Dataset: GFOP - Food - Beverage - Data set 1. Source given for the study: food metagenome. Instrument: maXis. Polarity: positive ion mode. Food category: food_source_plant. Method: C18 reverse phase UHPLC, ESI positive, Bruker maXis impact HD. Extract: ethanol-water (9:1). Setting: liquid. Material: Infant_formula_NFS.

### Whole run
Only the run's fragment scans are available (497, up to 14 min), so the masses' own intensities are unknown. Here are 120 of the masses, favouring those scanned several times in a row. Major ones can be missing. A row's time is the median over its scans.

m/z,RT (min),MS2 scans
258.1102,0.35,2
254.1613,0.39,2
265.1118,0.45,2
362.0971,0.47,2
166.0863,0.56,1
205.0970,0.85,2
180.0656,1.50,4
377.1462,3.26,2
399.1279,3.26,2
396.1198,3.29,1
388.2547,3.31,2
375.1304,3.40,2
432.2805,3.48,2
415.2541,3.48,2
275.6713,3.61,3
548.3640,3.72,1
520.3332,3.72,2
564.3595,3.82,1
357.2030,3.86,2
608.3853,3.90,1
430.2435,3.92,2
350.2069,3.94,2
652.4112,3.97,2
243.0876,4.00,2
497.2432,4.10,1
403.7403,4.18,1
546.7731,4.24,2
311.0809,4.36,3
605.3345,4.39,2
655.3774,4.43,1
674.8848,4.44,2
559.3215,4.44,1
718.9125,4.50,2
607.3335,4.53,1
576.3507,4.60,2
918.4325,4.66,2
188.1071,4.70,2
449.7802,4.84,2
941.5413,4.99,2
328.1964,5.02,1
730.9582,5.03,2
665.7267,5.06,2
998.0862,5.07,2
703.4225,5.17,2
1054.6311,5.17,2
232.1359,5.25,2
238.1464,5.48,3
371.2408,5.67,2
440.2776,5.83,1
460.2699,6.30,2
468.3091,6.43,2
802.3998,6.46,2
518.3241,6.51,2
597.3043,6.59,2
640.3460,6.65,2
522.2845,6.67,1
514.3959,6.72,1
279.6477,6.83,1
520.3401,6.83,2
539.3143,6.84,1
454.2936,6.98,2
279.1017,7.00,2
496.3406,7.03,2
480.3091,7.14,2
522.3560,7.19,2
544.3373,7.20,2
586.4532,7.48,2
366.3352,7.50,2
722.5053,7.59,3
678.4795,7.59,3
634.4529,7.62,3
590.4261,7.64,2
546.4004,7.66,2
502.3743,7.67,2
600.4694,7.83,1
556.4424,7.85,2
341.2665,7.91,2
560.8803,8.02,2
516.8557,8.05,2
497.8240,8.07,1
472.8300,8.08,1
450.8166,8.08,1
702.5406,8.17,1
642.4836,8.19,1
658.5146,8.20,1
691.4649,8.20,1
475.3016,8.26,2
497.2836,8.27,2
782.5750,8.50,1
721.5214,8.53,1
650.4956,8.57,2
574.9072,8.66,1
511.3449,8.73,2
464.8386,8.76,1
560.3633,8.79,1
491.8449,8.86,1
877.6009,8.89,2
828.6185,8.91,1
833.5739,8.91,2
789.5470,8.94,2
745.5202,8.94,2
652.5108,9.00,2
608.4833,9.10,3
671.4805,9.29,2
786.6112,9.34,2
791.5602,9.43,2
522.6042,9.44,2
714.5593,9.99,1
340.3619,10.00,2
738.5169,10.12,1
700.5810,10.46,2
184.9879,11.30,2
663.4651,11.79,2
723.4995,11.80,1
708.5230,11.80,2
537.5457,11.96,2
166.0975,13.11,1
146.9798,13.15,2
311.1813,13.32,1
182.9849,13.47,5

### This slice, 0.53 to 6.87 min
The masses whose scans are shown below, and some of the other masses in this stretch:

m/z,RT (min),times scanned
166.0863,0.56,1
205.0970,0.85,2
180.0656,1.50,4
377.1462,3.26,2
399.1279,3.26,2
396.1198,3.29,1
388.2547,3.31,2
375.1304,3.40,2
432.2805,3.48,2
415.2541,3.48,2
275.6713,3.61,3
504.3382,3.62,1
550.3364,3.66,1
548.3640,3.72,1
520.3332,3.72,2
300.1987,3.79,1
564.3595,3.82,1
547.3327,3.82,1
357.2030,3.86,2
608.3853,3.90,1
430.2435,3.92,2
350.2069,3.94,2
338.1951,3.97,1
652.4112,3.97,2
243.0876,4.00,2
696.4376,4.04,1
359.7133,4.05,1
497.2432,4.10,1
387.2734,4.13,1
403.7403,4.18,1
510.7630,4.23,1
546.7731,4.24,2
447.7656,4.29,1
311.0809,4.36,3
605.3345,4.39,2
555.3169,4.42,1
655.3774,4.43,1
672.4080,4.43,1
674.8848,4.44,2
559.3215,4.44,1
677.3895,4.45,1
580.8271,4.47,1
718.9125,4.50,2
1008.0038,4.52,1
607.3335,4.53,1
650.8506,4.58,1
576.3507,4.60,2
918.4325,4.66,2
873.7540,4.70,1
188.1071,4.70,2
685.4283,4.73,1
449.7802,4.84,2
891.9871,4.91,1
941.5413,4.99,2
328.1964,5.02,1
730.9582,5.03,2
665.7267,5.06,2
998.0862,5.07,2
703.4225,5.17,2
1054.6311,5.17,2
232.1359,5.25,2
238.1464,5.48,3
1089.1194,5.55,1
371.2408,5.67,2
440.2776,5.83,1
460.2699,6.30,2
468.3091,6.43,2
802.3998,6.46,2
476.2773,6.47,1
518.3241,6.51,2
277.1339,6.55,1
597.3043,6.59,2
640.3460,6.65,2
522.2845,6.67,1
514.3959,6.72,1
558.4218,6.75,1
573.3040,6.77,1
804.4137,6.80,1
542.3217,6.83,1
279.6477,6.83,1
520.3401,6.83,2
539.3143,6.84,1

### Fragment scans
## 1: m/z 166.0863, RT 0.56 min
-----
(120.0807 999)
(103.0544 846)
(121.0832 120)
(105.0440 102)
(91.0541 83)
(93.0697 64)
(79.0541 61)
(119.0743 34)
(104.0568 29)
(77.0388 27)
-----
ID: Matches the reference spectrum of Phenylalanine. Formula C9H11NO2, ion [M+H]+, structure NC(Cc1ccccc1)C(=O)O. Regioisomers cannot be ruled out by MS2.
Assigned peaks:
- 79.0541 = C6H7+ (piece *c1ccccc1)
- 91.0541 = C7H7+ benzyl/tropylium
- 93.0697 = C7H9+ (piece *Cc1ccccc1)
- 103.0544 = C8H7+ loss of CH5NO2
- 120.0807 = C8H10N+ phenylalanine immonium

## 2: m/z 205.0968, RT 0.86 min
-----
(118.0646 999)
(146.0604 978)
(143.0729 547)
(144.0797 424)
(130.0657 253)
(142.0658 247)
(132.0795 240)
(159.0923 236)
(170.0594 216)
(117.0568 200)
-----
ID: C11H12N2O2, seen as [M+H]+. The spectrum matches Tryptophan, NC(Cc1c[nH]c2ccccc12)C(=O)O (MSI level 2).
Assigned peaks:
- 117.0568 = C8H7N+•
- 118.0646 = C8H8N+ (piece *c1c[nH]c2ccccc12)
- 130.0657 = C9H8N+ indolylmethyl (quinolinium)
- 142.0658 = C10H8N+ loss of CH5NO2
- 143.0729 = C10H9N+•
- 144.0797 = C10H10N+ loss of CH3NO2
- 146.0604 = C9H8NO+ loss of C2H5NO
- 159.0923 = C10H11N2+ tryptophan immonium
- 170.0594 = C11H8NO+ loss of H2O + NH3

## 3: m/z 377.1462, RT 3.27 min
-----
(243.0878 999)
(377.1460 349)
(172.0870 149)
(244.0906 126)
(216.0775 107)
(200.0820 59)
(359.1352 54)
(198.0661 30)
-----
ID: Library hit: Riboflavin; C17H20N4O6; [M+H]+; Cc1cc2nc3c(=O)[nH]c(=O)nc-3n(CC(O)C(O)C(O)CO)c2cc1C. Regioisomers cannot be ruled out by MS2. (Organoheterocyclic compounds / Pteridines and derivatives).
Assigned peaks:
- 172.0870 = C10H10N3+
- 198.0661 = C11H8N3O+
- 200.0820 = C11H10N3O+
- 243.0878 = C12H11N4O2+ (piece *n1c2nc(=O)[nH]c(=O)c-2nc2cc(C)c(C)cc21)
- 359.1352 = C17H19N4O5+ loss of H2O
- 377.1460 = C17H21N4O6+ (precursor)

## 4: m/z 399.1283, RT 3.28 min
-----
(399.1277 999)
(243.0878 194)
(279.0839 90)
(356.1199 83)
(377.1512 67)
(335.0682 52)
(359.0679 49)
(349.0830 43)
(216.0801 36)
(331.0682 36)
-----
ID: Appears at about the same time as scan 3, and the two masses fit one molecule, C17H20N4O6, as [M+H]+ there and [M+Na]+ here. Tentatively Riboflavin, Cc1cc2nc3c(=O)[nH]c(=O)nc-3n(CC(O)C(O)C(O)CO)c2cc1C (C17H20N4O6, [M+Na]+). (p = 0.57). Likely class: Pteridines and derivatives.
Possible structures for C17H20N4O6 [M+Na]+ (probability):
- Riboflavin, Cc1cc2nc3c(=O)[nH]c(=O)nc-3n(CC(O)C(O)C(O)CO)c2cc1C: 0.57
- Cc1ccc2c(nc3c(=O)[nH]c(=O)nc-3n2CC(O)C(O)C(O)CO)c1C: 0.07
- Cc1cc(CC(O)C(O)C(O)CO)c2nc3[nH]c(=O)[nH]c(=O)c3nc2c1C: 0.06
- Cc1cc2nc3[nH]c(=O)n(CC(O)C(O)C(O)CO)c(=O)c3nc2cc1C: 0.03
- not listed: 0.27
Assigned peaks:
- 216.0801 = C16H10N+
- 356.1199 = C16H19N3NaO5+ loss of HNCO
- 399.1277 = C17H20N4NaO6+ (precursor)

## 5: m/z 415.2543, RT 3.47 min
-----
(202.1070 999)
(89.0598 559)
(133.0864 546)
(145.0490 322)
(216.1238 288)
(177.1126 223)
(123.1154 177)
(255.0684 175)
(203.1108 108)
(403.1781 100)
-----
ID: Best ion formula, uncertain: C18H39O10+. A better scan would help confirm this.

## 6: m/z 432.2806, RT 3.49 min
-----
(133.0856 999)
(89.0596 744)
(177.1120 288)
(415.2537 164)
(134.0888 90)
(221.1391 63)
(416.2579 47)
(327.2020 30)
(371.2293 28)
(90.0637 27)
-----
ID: [M+NH4]+ of C18H38O10, probably Nonaethylene glycol, OCCOCCOCCOCCOCCOCCOCCOCCOCCO. (p = 0.88).
Possible structures for C18H38O10 [M+NH4]+ (probability):
- Nonaethylene glycol, OCCOCCOCCOCCOCCOCCOCCOCCOCCO: 0.88
- not listed: 0.12
Assigned peaks:
- 89.0596 = C4H9O2+ (piece *CCOCCO)
- 177.1120 = C8H17O4+ (piece *CCOCCOCCOCCO)
- 221.1391 = C10H21O5+ (piece *CCOCCOCCOCCOCCO)
- 415.2537 = C18H39O10+ loss of NH3

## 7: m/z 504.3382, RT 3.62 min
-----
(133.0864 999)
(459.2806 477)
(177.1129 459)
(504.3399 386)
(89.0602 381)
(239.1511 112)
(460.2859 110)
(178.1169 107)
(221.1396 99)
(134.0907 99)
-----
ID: Tentatively CCOCCOCCOCCOCCOCCOCCOCCOCCOCCOCCO (C22H46O11, [M+NH4]+). (p = 0.61).
Possible structures for C22H46O11 [M+NH4]+ (probability):
- CCOCCOCCOCCOCCOCCOCCOCCOCCOCCOCCO: 0.61
- OCCOCCOCCOCCOCCCCOCCOCCOCCOCCOCCO: 0.03
- not listed: 0.36
Assigned peaks:
- 89.0602 = C4H9O2+
- 177.1129 = C8H17O4+
- 239.1511 = C13H21NO3+•
- 459.2806 = C20H43O11+ loss of C2H7N
- 504.3399 = C22H50NO11+ (precursor)

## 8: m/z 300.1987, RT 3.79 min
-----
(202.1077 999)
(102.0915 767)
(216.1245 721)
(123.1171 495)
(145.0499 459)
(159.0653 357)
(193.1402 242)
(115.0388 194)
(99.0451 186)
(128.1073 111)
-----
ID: Probably not a sample metabolite as such: magnesium adduct ion, MgC12H31NO4Na+. (p = 0.56)

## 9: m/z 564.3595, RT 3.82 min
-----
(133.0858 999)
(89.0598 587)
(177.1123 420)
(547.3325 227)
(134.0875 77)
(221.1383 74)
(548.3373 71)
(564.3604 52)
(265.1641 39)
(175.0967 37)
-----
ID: [M+NH4]+, C24H50O13, OCCOCCOCCOCCOCCOCCOCCOCCOCCOCCOCCOCCO, dodecaethylene glycol [level 2] Regioisomers cannot be ruled out by MS2. Compound class: Organic oxygen compounds > Organooxygen compounds.
Assigned peaks:
- 89.0598 = C4H9O2+ (piece *CCOCCO)
- 175.0967 = C8H15O4+
- 177.1123 = C8H17O4+ (piece *CCOCCOCCOCCO)
- 221.1383 = C10H21O5+ (piece *CCOCCOCCOCCOCCO)
- 265.1641 = C12H25O6+ (piece *CCOCCOCCOCCOCCOCCO)
- 547.3325 = C24H51O13+ loss of NH3
- 564.3604 = C24H54NO13+ (precursor)

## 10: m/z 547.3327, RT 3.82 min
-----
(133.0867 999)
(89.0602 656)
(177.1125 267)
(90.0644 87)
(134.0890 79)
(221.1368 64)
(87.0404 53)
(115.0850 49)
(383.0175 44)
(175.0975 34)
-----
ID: Comes out with scan 9, and the two masses fit one molecule, C24H50O13, as [M+NH4]+ there and [M+H]+ here. Tentatively dodecaethylene glycol, OCCOCCOCCOCCOCCOCCOCCOCCOCCOCCOCCOCCO (C24H50O13, [M+H]+). (p = 0.69). Likely class: Organooxygen compounds.
Possible structures for C24H50O13 [M+H]+ (probability):
- dodecaethylene glycol, OCCOCCOCCOCCOCCOCCOCCOCCOCCOCCOCCOCCO: 0.69
- not listed: 0.31
Assigned peaks:
- 89.0602 = C4H9O2+
- 177.1125 = C8H17O4+

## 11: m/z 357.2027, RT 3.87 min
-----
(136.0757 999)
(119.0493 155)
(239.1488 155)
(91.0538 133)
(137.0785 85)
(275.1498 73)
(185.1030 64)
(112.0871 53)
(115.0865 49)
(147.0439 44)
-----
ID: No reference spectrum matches. No confident formula. Fragments with one fitting formula: 136.0757 C8H10NO+, 91.0538 C7H7+.

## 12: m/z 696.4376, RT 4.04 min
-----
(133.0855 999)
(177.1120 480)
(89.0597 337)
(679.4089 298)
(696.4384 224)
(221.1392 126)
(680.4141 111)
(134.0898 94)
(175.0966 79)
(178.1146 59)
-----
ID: [M+NH4]+ of C30H62O16, probably HO-PEG15-OH, OCCOCCOCCOCCOCCOCCOCCOCCOCCOCCOCCOCCOCCOCCOCCO. (p = 0.75). Likely class: Organooxygen compounds.
Possible structures for C30H62O16 [M+NH4]+ (probability):
- HO-PEG15-OH, OCCOCCOCCOCCOCCOCCOCCOCCOCCOCCOCCOCCOCCOCCOCCO: 0.75
- not listed: 0.25
Assigned peaks:
- 89.0597 = C4H9O2+ (piece *CCOCCO)
- 175.0966 = C8H15O4+
- 177.1120 = C8H17O4+ (piece *CCOCCOCCOCCO)
- 221.1392 = C10H21O5+ (piece *CCOCCOCCOCCOCCO)
- 679.4089 = C30H63O16+ loss of NH3
- 696.4384 = C30H66NO16+ (precursor)

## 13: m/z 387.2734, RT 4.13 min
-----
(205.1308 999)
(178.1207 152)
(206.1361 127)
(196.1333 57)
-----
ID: Ion formula C20H36N4NaO2+; adduct and structure open. (p = 0.98).
Assigned peaks:
- 178.1207 = C9H17NNaO+
- 196.1333 = C11H18NO2+
- 205.1308 = C10H18N2NaO+

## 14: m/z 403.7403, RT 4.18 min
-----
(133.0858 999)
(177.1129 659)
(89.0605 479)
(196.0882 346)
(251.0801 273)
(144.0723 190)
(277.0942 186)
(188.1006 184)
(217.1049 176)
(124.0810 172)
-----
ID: Likely inorganic or metal-containing ion. A better scan would help confirm this. (p = 0.75)

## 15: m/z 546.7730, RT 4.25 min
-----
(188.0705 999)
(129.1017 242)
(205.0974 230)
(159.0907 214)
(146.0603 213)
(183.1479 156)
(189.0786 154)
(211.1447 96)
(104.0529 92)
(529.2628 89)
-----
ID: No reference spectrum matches. No confident formula. Fragments with one fitting formula: 159.0907 C10H11N2+.

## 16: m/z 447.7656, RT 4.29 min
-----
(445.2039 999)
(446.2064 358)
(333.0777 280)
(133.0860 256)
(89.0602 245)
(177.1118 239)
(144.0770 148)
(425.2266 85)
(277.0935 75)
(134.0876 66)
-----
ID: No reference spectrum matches. No confident formula. Fragments with one fitting formula: 89.0602 C4H9O2+.

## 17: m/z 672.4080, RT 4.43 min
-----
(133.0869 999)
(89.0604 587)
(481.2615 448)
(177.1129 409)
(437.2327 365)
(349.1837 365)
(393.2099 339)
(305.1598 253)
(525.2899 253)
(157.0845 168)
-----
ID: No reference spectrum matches. No confident formula. Fragments with one fitting formula: 89.0604 C4H9O2+.

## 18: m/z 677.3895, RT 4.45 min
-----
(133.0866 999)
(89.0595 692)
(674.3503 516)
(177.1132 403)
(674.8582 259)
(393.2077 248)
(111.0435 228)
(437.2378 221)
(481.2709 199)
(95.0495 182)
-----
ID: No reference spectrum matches. No confident formula. Fragments with one fitting formula: 95.0495 C6H7O+, 89.0595 C4H9O2+.

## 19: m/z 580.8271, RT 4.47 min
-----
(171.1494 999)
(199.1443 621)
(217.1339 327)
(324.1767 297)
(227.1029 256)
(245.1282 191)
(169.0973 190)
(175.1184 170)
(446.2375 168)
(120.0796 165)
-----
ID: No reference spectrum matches. No confident formula. Fragments with one fitting formula: 171.1494 C9H19N2O+, 169.0973 C8H13N2O2+.

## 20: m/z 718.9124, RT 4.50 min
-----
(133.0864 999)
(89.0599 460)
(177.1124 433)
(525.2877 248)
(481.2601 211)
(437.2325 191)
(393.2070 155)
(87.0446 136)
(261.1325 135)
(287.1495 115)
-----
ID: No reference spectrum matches. No confident formula. Fragments with one fitting formula: 89.0599 C4H9O2+, 87.0446 C4H7O2+.

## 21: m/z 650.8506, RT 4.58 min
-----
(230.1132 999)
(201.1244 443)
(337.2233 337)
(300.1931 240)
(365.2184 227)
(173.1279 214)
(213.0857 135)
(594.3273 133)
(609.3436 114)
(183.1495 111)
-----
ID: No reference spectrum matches. No confident formula.

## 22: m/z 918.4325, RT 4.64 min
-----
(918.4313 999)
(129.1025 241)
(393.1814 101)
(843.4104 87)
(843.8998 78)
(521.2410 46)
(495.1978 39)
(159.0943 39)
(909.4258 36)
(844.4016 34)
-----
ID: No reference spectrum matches. No confident formula. Fragments with one fitting formula: 129.1025 C6H13N2O+.

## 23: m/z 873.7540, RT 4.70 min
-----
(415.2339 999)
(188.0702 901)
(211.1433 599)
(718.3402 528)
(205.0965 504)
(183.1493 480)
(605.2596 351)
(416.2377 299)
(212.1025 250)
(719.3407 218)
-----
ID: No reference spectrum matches. No confident formula.

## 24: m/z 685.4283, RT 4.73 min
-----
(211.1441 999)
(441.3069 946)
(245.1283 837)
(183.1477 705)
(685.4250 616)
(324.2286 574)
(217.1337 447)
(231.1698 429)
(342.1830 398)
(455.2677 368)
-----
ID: [M+H]+ of C36H56N6O7; a weak lead is CCC(C)C(NC(=O)C(NC(=O)C1CCCN1C(=O)C(Cc1ccccc1)NC(=O)C1CCCN1)C(C)CC)C(=O)NC(C(=O)O)C(C)C or something close to it. (p = 0.52). Likely class: Polypeptides.
Possible structures for C36H56N6O7 [M+H]+ (probability):
- CCC(C)C(NC(=O)C(NC(=O)C1CCCN1C(=O)C(Cc1ccccc1)NC(=O)C1CCCN1)C(C)CC)C(=O)NC(C(=O)O)C(C)C: 0.16
- not listed: 0.84
Assigned peaks:
- 211.1441 = C11H19N2O2+
- 217.1337 = C13H17N2O+
- 231.1698 = C11H23N2O3+
- 245.1283 = C14H17N2O2+
- 324.2286 = C17H30N3O3+
- 441.3069 = C22H41N4O5+
- 455.2677 = C27H37NO5+•
- 685.4250 = C36H57N6O7+ (precursor)

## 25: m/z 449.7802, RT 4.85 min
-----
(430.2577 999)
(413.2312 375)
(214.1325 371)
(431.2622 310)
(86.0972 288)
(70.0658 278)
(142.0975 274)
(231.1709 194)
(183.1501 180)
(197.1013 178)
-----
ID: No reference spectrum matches. No confident formula. Fragments with one fitting formula: 86.0972 C5H12N+, 70.0658 C4H8N+.

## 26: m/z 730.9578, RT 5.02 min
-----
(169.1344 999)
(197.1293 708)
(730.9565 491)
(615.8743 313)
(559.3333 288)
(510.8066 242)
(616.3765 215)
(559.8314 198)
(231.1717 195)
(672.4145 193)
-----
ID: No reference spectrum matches. No confident formula. Fragments with one fitting formula: 169.1344 C9H17N2O+.

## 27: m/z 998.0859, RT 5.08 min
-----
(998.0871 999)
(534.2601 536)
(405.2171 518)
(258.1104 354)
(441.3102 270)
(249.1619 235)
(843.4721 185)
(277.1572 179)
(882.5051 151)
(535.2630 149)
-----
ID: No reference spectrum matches. No confident formula.

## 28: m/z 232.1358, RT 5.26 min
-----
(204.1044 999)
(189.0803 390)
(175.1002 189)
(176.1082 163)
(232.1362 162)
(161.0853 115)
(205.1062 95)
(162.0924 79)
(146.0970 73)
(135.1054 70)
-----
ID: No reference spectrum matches. No confident formula. Neutral losses: C2H4 to 204.1044.

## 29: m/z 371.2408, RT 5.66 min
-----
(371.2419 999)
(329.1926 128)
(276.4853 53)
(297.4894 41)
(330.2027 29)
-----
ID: Likely formula C18H36O6 ([M+Na]+, ion C18H36NaO6+). (p = 0.96).
Assigned peaks:
- 329.1926 = C15H30NaO6+ loss of C3H6
- 371.2419 = C18H36NaO6+ (precursor)

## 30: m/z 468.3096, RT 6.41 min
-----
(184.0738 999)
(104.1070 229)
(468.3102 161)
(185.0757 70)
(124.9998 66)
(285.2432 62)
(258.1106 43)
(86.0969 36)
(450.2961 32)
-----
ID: LPC 14:0, C22H46NO7P, [M+H]+; lysophosphatidylcholine by its class-specific fragments. The spectrum gives chain length, not branching or attachment site.
Assigned peaks:
- 104.1070 = C5H14NO+
- 124.9998 = C2H6O4P+
- 184.0738 = C5H15NO4P+
- 258.1106 = C8H21NO6P+
- 285.2432 = C17H33O3+
- 468.3102 = C22H47NO7P+ (precursor)

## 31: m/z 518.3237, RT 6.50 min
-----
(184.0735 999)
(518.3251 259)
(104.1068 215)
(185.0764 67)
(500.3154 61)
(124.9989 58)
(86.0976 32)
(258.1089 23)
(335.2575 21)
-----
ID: Fragments are those of a lysophosphatidylcholine. Mass fits LPC 18:3, C26H48NO7P, as [M+H]+.
Assigned peaks:
- 104.1068 = C5H14NO+
- 124.9989 = C2H6O4P+
- 184.0735 = C5H15NO4P+
- 500.3154 = C26H47NO6P+ loss of H2O
- 518.3251 = C26H49NO7P+ (precursor)

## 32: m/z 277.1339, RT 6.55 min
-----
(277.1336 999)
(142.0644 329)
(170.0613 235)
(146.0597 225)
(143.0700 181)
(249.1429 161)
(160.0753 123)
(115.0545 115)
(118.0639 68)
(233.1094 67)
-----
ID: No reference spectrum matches. No confident formula. Fragments with one fitting formula: 142.0644 C10H8N+, 115.0545 C9H7+.

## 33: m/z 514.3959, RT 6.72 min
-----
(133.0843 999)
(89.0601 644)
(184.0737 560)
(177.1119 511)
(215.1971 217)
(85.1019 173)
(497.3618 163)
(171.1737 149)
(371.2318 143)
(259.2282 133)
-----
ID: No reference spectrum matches. No confident formula. Fragments with one fitting formula: 89.0601 C4H9O2+, 85.1019 C6H13+.

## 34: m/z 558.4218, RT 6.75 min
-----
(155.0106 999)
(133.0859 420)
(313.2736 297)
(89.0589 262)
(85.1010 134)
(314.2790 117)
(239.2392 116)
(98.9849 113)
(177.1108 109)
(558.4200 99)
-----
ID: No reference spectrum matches. No confident formula. Fragments with one fitting formula: 89.0589 C4H9O2+, 85.1010 C6H13+.

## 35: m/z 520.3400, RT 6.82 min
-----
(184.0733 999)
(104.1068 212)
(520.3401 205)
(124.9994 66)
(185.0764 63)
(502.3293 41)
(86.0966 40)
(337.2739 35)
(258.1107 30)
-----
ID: lysophosphatidylcholine; LPC 18:2; C26H50NO7P; [M+H]+. The chain is known only by its carbons and double bonds.
Assigned peaks:
- 104.1068 = C5H14NO+
- 124.9994 = C2H6O4P+
- 184.0733 = C5H15NO4P+
- 502.3293 = C26H49NO6P+ loss of H2O
- 520.3401 = C26H51NO7P+ (precursor)

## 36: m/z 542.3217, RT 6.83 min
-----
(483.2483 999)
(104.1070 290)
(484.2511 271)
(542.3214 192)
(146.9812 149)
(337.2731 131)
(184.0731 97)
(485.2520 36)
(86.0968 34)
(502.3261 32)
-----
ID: Comes out with scan 35, and the two masses fit one molecule, C26H50NO7P, as [M+H]+ there and [M+Na]+ here. That would make the ion C26H50NNaO7P+.
Assigned peaks:
- 104.1070 = C5H14NO+
- 146.9812 = C2H5NaO4P+
- 337.2731 = C21H37O3+
- 483.2483 = C23H41NaO7P+ loss of C3H9N
- 542.3214 = C26H50NNaO7P+ (precursor)

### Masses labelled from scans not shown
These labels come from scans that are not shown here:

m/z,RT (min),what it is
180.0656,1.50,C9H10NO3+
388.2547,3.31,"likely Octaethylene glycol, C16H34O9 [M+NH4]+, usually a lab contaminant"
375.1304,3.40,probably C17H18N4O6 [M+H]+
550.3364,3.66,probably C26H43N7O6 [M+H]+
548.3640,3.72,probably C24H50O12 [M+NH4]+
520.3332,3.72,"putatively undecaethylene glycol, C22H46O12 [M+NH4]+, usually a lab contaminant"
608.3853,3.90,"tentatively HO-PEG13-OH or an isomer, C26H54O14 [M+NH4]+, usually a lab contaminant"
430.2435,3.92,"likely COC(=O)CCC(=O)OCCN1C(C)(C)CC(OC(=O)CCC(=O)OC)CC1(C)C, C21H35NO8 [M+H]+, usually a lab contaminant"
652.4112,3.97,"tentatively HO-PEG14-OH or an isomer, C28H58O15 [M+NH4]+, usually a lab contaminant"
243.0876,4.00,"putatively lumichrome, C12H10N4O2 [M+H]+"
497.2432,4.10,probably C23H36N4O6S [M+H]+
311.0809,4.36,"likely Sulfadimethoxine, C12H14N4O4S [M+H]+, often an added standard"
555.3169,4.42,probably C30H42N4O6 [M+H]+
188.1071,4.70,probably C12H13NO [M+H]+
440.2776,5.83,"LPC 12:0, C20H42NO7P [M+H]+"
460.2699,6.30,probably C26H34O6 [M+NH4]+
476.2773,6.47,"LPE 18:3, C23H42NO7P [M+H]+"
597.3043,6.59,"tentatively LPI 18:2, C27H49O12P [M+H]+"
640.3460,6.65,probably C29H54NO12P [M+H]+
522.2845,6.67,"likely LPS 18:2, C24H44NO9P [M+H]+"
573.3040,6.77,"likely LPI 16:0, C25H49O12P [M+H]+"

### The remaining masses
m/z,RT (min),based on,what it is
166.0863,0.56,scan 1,"putatively Phenylalanine, C9H11NO2 [M+H]+"
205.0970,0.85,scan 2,"putatively Tryptophan, C11H12N2O2 [M+H]+"
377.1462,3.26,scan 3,"putatively Riboflavin, C17H20N4O6 [M+H]+"
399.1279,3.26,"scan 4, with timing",probably [M+Na]+ of the molecule that gives 377.1462 (putatively Riboflavin)
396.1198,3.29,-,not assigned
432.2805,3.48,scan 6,"likely Nonaethylene glycol, C18H38O10 [M+NH4]+, usually a lab contaminant"
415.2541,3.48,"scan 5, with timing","probably [M+H]+ of the molecule that gives 432.2805 (likely Nonaethylene glycol), usually a lab contaminant"
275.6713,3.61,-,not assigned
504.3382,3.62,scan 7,"tentatively CCOCCOCCOCCOCCOCCOCCOCCOCCOCCOCCO, C22H46O11 [M+NH4]+, usually a lab contaminant"
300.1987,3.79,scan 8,probably a magnesium adduct ion
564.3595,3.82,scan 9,"putatively dodecaethylene glycol, C24H50O13 [M+NH4]+, usually a lab contaminant"
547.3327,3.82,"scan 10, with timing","probably [M+H]+ of the molecule that gives 564.3595 (putatively dodecaethylene glycol), usually a lab contaminant"
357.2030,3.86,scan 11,not assigned
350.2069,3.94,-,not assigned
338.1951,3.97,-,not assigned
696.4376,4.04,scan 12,"likely HO-PEG15-OH, C30H62O16 [M+NH4]+, usually a lab contaminant"
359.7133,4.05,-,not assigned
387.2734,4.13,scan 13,C20H36N4NaO2+
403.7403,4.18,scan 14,probably an inorganic or metal-containing ion
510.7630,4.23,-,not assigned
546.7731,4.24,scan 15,not assigned
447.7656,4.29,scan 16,not assigned
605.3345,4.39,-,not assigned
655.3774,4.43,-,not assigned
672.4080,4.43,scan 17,not assigned
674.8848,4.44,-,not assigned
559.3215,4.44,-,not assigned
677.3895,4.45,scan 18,not assigned
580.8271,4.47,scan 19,not assigned
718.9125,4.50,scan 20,not assigned
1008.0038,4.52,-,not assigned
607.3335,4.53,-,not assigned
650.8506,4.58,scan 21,not assigned
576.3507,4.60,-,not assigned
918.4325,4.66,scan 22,not assigned
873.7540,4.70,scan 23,not assigned
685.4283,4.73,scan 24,"tentatively CCC(C)C(NC(=O)C(NC(=O)C1CCCN1C(=O)C(Cc1ccccc1)NC(=O)C1CCCN1)C(C)CC)C(=O)NC(C(=O)O)C(C)C or an isomer, C36H56N6O7 [M+H]+"
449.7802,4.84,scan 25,not assigned
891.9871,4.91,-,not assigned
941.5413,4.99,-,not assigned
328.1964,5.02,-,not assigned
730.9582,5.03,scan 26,not assigned
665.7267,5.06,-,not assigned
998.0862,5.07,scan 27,not assigned
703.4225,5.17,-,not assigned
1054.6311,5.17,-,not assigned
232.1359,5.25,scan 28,not assigned
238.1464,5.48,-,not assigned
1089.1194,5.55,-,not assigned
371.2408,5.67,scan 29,probably C18H36O6 [M+Na]+
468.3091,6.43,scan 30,"LPC 14:0, C22H46NO7P [M+H]+"
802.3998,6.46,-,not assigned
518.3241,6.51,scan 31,"LPC 18:3, C26H48NO7P [M+H]+"
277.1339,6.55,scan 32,not assigned
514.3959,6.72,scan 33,not assigned
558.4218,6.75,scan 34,not assigned
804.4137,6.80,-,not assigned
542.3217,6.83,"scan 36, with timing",probably [M+Na]+ of the molecule that gives 520.3401 (LPC 18:2)
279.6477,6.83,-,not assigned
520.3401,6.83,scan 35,"LPC 18:2, C26H50NO7P [M+H]+"
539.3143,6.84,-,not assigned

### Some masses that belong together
- At 3.26 min, 2 masses probably come from one molecule, putatively Riboflavin (C17H20N4O6): 377.1462 [M+H]+ and 399.1279 [M+Na]+.
- At 3.48 min, 2 masses probably come from one molecule, likely Nonaethylene glycol (C18H38O10), usually a lab contaminant: 432.2805 [M+NH4]+ and 415.2541 [M+H]+.
- At 3.82 min, 2 masses probably come from one molecule, putatively dodecaethylene glycol (C24H50O13), usually a lab contaminant: 564.3595 [M+NH4]+ and 547.3327 [M+H]+.
- At 6.83 min, 2 masses probably come from one molecule, LPC 18:2 (C26H50NO7P): 520.3401 [M+H]+ and 542.3217 [M+Na]+.